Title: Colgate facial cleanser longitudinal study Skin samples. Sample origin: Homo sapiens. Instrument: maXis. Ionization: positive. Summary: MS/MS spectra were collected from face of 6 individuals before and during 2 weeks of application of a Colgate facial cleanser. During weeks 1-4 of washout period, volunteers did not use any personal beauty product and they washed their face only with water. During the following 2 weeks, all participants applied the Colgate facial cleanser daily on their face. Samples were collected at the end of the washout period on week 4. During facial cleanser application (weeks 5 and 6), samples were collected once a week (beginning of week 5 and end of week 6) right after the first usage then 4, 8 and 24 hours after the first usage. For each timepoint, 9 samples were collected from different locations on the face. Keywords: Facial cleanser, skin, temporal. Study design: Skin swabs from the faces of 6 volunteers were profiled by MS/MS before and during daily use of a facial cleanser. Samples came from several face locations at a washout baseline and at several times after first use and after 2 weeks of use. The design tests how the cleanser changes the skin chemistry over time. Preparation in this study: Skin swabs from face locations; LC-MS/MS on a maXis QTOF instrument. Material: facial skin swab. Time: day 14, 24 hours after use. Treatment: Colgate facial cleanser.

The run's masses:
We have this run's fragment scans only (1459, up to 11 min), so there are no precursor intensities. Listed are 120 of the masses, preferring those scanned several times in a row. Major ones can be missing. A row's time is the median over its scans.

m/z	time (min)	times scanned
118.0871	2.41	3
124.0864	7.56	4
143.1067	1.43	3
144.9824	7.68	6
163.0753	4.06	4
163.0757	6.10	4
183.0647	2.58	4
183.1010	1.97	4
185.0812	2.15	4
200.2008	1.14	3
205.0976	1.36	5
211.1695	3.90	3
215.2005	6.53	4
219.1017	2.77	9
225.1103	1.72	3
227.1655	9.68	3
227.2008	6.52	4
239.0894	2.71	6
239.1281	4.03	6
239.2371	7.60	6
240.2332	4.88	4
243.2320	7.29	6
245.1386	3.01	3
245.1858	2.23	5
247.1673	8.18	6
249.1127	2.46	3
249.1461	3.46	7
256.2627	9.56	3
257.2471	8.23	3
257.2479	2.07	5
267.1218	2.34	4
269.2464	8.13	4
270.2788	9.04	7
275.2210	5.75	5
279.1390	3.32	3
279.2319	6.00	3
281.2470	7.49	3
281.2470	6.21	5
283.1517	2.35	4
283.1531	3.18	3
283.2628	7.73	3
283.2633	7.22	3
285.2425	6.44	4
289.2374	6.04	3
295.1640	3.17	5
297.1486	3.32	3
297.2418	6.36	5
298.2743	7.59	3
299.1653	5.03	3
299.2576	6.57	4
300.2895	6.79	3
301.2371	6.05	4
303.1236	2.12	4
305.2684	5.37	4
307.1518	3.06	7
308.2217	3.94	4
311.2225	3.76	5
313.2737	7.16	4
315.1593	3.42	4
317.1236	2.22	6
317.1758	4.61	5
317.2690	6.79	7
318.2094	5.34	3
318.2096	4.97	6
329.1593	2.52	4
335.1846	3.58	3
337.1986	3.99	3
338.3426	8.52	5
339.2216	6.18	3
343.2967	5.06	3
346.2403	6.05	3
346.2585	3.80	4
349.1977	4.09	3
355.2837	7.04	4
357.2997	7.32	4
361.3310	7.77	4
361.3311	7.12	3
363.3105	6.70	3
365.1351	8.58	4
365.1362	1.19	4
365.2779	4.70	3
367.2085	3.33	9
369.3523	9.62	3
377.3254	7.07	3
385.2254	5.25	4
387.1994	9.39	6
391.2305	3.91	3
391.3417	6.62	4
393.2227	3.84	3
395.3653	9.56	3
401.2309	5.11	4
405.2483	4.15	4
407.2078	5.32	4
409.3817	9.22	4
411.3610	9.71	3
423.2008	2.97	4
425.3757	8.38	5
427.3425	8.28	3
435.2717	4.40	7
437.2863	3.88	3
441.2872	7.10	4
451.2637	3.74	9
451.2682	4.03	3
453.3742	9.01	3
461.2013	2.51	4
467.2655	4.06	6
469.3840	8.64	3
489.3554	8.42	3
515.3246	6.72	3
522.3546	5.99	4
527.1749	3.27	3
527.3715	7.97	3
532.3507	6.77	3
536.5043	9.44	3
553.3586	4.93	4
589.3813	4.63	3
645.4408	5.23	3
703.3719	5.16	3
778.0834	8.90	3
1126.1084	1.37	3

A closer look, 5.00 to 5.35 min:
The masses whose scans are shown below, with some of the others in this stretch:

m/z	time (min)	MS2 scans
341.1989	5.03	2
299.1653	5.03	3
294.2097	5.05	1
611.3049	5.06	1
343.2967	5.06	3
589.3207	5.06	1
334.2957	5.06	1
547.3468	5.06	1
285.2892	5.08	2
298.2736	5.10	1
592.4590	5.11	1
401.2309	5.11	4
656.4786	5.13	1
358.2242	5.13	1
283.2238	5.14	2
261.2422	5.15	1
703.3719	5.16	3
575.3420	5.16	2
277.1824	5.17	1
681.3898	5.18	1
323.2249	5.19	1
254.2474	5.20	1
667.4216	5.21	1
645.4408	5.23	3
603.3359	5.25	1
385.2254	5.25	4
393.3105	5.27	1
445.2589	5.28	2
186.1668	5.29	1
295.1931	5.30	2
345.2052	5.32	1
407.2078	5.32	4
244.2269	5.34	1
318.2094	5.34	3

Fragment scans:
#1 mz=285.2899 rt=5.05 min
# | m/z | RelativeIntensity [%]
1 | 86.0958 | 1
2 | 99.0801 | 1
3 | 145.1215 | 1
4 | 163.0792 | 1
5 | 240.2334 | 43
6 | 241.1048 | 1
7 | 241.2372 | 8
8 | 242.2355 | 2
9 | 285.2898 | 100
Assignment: [M+H]+ of C17H36N2O; probably N-[3-(Dimethylamino)propyl]dodecanamide, CCCCCCCCCCCC(=O)NCCCN(C)C or a near isomer. This scan alone may not settle the call.
Peak formulas, by exact mass:
  240.2334 C15H30NO+
  285.2898 C17H37N2O+ precursor

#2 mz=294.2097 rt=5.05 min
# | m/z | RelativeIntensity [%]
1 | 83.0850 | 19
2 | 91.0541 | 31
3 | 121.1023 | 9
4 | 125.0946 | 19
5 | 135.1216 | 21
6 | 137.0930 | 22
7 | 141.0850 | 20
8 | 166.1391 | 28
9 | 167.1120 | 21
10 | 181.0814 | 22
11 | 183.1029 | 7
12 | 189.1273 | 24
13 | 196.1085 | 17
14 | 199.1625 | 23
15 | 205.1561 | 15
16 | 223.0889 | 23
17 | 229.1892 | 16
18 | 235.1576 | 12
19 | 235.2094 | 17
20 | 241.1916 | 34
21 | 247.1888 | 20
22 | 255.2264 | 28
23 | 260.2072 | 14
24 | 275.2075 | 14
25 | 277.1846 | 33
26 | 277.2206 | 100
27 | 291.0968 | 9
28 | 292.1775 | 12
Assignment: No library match. No formula scored well. Precursor loses NH3 to 277.1846. Low-mass fragments fit 121.1023 C9H13+, 91.0541 C7H7+, 83.0850 C6H11+. Often a marker: 91.0541 (benzyl or tropylium); isomers are possible.

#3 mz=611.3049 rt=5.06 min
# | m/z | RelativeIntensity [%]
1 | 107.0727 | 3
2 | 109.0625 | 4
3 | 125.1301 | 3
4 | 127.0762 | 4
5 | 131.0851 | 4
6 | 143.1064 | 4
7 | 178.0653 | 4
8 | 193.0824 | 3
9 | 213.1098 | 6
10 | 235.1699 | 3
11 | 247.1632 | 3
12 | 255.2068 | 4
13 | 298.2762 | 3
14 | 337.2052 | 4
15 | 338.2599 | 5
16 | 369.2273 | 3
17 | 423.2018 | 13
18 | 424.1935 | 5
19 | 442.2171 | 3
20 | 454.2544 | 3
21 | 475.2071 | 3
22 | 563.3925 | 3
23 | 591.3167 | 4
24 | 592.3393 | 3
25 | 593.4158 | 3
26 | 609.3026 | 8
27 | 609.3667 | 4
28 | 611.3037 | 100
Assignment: Ion formula probably C29H48NaO12+.
Peak formulas, by exact mass:
  109.0625 C5H10NaO+
  127.0762 C7H11O2+
  131.0851 C10H11+
  143.1064 C8H15O2+
  193.0824 C9H14NaO3+
  213.1098 C9H18NaO4+
  235.1699 C15H23O2+
  611.3037 C29H48NaO12+ precursor

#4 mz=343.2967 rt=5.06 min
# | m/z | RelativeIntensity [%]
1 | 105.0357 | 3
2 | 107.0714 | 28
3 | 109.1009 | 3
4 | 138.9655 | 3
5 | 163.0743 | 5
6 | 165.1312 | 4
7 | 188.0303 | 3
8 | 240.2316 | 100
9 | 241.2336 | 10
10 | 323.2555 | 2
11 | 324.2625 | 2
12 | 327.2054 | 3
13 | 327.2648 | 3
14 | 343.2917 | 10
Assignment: Ion formula C19H39N2O3+; adduct and structure open. Likely class: Carboxylic acids and derivatives.
Peak formulas, by exact mass:
  107.0714 C4H11O3+
  163.0743 C10H11O2+
  240.2316 C15H30NO+
  343.2917 C19H39N2O3+ precursor

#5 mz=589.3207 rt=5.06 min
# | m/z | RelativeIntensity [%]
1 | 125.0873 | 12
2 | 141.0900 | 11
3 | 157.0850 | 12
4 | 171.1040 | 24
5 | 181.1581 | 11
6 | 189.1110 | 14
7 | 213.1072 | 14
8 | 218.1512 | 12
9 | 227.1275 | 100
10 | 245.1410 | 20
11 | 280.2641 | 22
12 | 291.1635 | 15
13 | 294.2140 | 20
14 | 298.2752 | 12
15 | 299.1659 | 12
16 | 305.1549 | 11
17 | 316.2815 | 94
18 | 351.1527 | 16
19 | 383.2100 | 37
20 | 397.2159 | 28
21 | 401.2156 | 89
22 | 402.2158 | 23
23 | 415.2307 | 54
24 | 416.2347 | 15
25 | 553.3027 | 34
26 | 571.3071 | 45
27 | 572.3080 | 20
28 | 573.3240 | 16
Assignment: Ion formula C29H49O12+; adduct and structure open. This scan alone may not settle the call.

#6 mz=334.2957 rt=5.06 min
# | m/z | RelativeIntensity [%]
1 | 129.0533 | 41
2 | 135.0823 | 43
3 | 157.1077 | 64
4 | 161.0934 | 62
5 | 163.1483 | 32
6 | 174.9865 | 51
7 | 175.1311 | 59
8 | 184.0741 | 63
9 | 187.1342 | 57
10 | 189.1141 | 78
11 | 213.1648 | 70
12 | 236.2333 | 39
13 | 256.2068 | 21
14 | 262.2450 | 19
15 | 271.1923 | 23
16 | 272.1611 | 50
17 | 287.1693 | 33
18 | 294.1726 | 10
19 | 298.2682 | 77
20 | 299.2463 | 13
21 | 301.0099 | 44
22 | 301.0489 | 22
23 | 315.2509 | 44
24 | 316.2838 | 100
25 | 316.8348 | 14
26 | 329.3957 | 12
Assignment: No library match. No formula scored well. Precursor loses H2O to 316.2838.

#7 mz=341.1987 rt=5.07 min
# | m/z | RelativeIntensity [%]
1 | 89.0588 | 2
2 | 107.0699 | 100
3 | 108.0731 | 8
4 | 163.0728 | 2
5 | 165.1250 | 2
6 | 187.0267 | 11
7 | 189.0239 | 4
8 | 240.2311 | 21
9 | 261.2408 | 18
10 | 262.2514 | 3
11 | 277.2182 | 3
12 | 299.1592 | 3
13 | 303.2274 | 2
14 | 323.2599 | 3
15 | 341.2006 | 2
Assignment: [M+H]+ of C15H32O6S; a weak lead is 2-(2-undecoxyethoxy)ethyl hydrogen sulfate, CCCCCCCCCCCOCCOCCOS(=O)(=O)O or something close to it. Likely class: Organic sulfuric acids and derivatives. This scan alone may not settle the call.
Peak formulas, by exact mass:
  107.0699 C4H11O3+
  187.0267 C4H11O6S+
  261.2408 C15H33O3+
  341.2006 C15H33O6S+ precursor

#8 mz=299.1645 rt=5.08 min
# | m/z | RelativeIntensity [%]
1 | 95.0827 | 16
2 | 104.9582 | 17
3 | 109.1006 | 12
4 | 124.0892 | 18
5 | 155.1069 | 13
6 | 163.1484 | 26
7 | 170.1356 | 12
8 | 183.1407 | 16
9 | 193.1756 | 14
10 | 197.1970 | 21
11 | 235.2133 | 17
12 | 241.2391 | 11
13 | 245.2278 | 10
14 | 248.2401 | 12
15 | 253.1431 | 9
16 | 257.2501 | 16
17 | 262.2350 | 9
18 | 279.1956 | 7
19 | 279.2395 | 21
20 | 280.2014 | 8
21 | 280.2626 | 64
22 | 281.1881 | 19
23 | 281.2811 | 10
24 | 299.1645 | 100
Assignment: Ion formula probably C19H23O3+. This scan alone may not settle the call.

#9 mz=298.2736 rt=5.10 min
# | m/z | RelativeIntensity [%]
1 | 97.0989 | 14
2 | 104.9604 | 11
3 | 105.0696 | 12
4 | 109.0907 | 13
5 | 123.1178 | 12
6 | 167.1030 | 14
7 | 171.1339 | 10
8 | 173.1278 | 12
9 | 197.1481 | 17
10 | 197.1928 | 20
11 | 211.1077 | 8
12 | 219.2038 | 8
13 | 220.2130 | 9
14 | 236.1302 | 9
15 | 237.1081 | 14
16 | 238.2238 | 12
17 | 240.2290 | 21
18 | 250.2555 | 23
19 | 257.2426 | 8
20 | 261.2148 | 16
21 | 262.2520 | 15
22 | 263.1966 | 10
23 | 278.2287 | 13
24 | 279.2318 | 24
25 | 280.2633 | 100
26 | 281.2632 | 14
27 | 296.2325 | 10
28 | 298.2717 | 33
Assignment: Likely formula C18H35NO2 ([M+H]+, ion C18H36NO2+). Much of the strong signal is not assigned to this ion.

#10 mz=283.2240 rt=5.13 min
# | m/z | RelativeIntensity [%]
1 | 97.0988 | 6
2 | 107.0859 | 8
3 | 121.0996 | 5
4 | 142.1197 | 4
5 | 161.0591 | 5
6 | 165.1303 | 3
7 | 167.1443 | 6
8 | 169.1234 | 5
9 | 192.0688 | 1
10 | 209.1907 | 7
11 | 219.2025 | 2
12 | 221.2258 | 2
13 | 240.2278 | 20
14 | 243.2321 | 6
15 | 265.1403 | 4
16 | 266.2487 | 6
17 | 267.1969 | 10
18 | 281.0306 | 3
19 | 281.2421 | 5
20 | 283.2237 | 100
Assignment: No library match. No formula scored well.

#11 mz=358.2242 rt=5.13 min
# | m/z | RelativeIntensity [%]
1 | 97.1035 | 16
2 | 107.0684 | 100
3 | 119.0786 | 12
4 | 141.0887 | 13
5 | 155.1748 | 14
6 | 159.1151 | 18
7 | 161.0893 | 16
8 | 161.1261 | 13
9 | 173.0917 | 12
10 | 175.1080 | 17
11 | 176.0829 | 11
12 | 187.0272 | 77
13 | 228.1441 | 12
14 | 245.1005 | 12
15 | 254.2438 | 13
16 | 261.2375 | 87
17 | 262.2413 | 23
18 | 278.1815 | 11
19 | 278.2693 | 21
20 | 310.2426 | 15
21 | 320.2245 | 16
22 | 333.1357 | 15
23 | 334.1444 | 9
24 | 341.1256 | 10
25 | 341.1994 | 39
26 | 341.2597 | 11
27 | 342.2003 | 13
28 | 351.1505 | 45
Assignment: Ion formula C15H36NO6S+; adduct and structure open. This scan alone may not settle the call. Much of the strong signal is not assigned to this ion.

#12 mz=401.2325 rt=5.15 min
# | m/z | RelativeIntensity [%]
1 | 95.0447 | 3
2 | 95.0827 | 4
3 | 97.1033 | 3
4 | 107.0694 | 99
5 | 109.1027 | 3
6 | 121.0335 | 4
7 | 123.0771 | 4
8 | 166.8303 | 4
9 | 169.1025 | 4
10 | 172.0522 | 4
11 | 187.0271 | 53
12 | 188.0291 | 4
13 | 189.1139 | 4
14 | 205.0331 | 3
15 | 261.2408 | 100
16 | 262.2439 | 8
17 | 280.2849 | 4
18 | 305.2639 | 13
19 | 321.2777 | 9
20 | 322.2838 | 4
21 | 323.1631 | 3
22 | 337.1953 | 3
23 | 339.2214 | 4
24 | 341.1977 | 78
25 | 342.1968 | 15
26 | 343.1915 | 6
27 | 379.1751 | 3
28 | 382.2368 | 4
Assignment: Ion formula probably C24H33O5+. This scan alone may not settle the call. Much of the strong signal is not assigned to this ion.

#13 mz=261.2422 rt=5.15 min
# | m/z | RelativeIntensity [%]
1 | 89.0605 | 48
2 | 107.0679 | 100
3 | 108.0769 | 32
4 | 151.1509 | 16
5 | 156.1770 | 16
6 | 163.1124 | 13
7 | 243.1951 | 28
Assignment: Likely formula C15H32O3 ([M+H]+, ion C15H33O3+). Much of the strong signal is not assigned to this ion.

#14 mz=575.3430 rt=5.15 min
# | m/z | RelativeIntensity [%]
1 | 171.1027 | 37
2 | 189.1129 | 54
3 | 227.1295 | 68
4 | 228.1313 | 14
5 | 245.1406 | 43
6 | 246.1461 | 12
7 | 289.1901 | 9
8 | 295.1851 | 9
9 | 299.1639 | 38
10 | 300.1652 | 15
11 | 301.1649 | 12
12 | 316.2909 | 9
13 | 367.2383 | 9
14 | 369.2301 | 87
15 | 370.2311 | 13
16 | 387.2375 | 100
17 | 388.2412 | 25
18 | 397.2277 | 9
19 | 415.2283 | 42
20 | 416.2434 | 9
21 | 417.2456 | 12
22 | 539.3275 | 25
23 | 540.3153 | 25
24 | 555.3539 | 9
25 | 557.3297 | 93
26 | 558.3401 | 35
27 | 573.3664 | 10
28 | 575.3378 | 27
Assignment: Likely formula C29H50O11 ([M+H]+, ion C29H51O11+).
Peak formulas, by exact mass:
  171.1027 C9H15O3+
  189.1129 C9H17O4+
  227.1295 C12H19O4+
  299.1639 C19H23O3+
  301.1649 C15H25O6+
  369.2301 C20H33O6+
  387.2375 C20H35O7+
  417.2456 C21H37O8+
  557.3297 C29H49O10+
  575.3378 C29H51O11+ precursor

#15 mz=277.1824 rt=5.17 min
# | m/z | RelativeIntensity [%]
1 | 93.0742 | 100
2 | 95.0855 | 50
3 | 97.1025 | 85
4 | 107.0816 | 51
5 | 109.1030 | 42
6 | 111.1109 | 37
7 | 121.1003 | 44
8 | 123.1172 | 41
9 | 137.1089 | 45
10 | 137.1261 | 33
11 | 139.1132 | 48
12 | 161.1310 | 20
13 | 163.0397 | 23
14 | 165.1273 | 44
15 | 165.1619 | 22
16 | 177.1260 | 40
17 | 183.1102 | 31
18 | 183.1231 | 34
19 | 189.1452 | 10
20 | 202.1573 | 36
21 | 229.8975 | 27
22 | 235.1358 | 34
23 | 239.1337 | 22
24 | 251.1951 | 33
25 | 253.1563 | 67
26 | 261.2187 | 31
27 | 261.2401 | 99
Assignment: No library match. No formula scored well. Precursor loses C3H6 to 235.1358. Low-mass fragments fit 123.1172 C9H15+, 97.1025 C7H13+.

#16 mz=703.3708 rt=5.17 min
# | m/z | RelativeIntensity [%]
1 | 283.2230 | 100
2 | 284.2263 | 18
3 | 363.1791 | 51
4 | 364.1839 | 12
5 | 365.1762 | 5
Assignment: Ion formula probably C30H64NaO12S2+.
Peak formulas, by exact mass:
  283.2230 C15H32NaO3+

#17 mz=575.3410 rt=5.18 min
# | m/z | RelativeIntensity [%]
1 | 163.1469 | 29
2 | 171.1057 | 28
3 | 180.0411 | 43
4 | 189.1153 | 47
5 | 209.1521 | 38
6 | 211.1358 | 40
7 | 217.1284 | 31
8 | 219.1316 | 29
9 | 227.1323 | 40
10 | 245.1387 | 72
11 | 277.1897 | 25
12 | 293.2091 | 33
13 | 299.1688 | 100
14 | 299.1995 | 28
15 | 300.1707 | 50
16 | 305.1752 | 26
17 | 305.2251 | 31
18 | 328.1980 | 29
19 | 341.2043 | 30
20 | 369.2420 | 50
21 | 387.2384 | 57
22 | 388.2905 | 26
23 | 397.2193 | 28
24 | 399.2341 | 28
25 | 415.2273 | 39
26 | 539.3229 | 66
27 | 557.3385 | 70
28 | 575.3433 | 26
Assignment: Ion formula C29H51O11+; adduct and structure open. This scan alone may not settle the call.

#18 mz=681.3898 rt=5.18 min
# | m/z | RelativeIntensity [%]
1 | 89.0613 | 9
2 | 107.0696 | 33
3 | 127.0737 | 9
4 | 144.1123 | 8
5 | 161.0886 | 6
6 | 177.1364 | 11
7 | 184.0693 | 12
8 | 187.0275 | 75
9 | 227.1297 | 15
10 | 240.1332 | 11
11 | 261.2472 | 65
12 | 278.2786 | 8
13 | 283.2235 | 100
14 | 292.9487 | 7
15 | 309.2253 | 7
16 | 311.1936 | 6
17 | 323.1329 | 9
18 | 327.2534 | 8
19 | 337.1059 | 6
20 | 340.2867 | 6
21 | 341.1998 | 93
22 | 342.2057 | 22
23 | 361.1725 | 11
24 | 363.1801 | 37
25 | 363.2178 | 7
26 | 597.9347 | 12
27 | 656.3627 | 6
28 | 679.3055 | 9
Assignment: Ion formula probably C30H65O12S2+. Another ion of the same compound would help confirm this.
Peak formulas, by exact mass:
  107.0696 C4H11O3+
  187.0275 C4H11O6S+
  327.2534 C19H35O4+
  341.1998 C15H33O6S+
  361.1725 C13H29O11+

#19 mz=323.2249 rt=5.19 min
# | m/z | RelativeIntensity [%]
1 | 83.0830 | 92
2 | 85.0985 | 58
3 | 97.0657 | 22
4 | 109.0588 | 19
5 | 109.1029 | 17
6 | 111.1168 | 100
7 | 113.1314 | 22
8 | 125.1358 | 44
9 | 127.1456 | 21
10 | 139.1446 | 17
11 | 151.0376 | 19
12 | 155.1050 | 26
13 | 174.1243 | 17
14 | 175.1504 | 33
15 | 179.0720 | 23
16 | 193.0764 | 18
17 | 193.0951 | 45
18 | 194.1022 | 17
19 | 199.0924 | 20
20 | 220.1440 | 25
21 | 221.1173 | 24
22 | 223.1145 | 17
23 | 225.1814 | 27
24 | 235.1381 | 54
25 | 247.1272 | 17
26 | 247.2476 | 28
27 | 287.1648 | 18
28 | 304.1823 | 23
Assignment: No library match. No formula scored well. Low-mass fragments fit 113.1314 C8H17+, 111.1168 C8H15+, 97.0657 C6H9O+.

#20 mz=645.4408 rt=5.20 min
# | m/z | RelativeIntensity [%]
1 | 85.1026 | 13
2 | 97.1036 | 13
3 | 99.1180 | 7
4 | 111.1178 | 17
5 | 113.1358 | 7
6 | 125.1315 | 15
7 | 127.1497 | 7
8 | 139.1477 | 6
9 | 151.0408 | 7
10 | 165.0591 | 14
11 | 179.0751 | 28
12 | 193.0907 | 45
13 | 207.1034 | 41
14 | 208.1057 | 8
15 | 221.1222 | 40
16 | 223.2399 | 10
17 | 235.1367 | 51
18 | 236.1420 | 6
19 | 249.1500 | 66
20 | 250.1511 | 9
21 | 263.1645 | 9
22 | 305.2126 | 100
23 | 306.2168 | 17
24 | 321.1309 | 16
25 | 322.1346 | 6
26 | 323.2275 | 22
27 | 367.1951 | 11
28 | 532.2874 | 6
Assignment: Ion formula C32H69O8S2+; adduct and structure open.
Peak formulas, by exact mass:
  99.1180 C7H15+
  111.1178 C8H15+
  125.1315 C9H17+
  139.1477 C10H19+
  165.0591 C6H13O3S+
  179.0751 C7H15O3S+
  193.0907 C8H17O3S+
  207.1034 C9H19O3S+
  221.1222 C10H21O3S+
  235.1367 C11H23O3S+
  263.1645 C16H23O3+
  323.2275 C16H35O4S+

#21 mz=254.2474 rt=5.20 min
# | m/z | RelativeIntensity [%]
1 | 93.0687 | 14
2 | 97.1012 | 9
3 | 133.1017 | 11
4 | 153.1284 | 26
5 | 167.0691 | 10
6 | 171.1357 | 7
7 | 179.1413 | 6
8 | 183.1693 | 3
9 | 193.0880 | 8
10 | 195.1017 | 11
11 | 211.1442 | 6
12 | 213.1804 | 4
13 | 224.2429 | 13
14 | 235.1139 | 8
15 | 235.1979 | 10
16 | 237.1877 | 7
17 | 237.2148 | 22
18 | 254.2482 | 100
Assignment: Ion formula probably C16H32NO+.

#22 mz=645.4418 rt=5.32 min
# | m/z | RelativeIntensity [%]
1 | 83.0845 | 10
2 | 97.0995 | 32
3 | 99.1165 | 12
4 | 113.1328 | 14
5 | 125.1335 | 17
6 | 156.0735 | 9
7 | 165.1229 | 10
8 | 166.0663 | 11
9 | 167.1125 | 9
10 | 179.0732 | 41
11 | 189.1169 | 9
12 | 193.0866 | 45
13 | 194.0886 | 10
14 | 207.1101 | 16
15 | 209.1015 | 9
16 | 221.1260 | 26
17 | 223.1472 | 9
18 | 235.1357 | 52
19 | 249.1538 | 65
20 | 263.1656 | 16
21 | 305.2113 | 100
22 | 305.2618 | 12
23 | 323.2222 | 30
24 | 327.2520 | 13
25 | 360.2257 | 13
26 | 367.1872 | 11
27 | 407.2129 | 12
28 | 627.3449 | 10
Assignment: Ion formula C32H69O8S2+; adduct and structure open.
Peak formulas, by exact mass:
  83.0845 C6H11+
  99.1165 C7H15+
  113.1328 C8H17+
  125.1335 C9H17+
  179.0732 C7H15O3S+
  193.0866 C11H13O3+
  223.1472 C17H19+
  235.1357 C11H23O3S+
  249.1538 C12H25O3S+
  305.2113 C19H29O3+
  323.2222 C19H31O4+
  327.2520 C19H35O4+

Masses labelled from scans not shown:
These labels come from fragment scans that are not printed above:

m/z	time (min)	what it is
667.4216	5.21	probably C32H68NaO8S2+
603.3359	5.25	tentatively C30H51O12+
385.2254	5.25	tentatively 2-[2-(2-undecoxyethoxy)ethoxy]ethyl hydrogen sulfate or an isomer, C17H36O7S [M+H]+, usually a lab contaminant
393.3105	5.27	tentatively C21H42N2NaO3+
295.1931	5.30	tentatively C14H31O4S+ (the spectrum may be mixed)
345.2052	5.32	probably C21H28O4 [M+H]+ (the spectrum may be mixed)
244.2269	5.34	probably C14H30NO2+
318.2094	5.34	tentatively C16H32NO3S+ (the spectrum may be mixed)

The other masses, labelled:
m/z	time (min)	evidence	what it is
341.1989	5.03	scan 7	tentatively 2-(2-undecoxyethoxy)ethyl hydrogen sulfate or an isomer, C15H32O6S [M+H]+, usually a lab contaminant
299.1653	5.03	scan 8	tentatively C19H23O3+
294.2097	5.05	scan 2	unknown
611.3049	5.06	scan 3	tentatively C29H48NaO12+
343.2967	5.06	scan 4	C19H39N2O3+
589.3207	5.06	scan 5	probably C29H49O12+
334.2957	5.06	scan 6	unknown
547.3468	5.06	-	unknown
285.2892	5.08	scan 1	likely N-[3-(Dimethylamino)propyl]dodecanamide or an isomer, C17H36N2O [M+H]+, usually a lab contaminant
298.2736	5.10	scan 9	probably C18H35NO2 [M+H]+ (the spectrum may be mixed)
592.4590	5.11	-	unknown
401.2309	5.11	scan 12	tentatively C24H33O5+ (the spectrum may be mixed)
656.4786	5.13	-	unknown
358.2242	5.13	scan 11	probably C15H36NO6S+ (the spectrum may be mixed), in a PEG-type series, so probably a contaminant
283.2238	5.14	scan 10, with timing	probably [M+Na]+ of the molecule that gives 261.2422 (C15H32O3), in a PEG-type series, so probably a contaminant
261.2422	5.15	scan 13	probably C15H32O3 [M+H]+ (the spectrum may be mixed), in a PEG-type series, so probably a contaminant
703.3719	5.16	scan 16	tentatively C30H64NaO12S2+
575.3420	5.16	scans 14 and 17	probably C29H50O11 [M+H]+
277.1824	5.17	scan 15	unknown
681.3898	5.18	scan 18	tentatively C30H65O12S2+
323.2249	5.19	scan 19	unknown
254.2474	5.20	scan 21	tentatively C16H32NO+
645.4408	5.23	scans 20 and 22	C32H69O8S2+
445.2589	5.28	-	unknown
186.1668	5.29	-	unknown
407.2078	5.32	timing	probably [M+Na]+ of the molecule that gives 385.2254 (C17H36O7S), usually a lab contaminant

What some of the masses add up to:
- At 5.15 min, 2 masses probably come from one molecule, C15H32O3, in a PEG-type series, so probably a contaminant: 261.2422 [M+H]+ and 283.2238 [M+Na]+.
- At 5.25 min, 2 masses probably come from one molecule, tentatively 2-[2-(2-undecoxyethoxy)ethoxy]ethyl hydrogen sulfate or an isomer (C17H36O7S), usually a lab contaminant: 385.2254 [M+H]+ and 407.2078 [M+Na]+.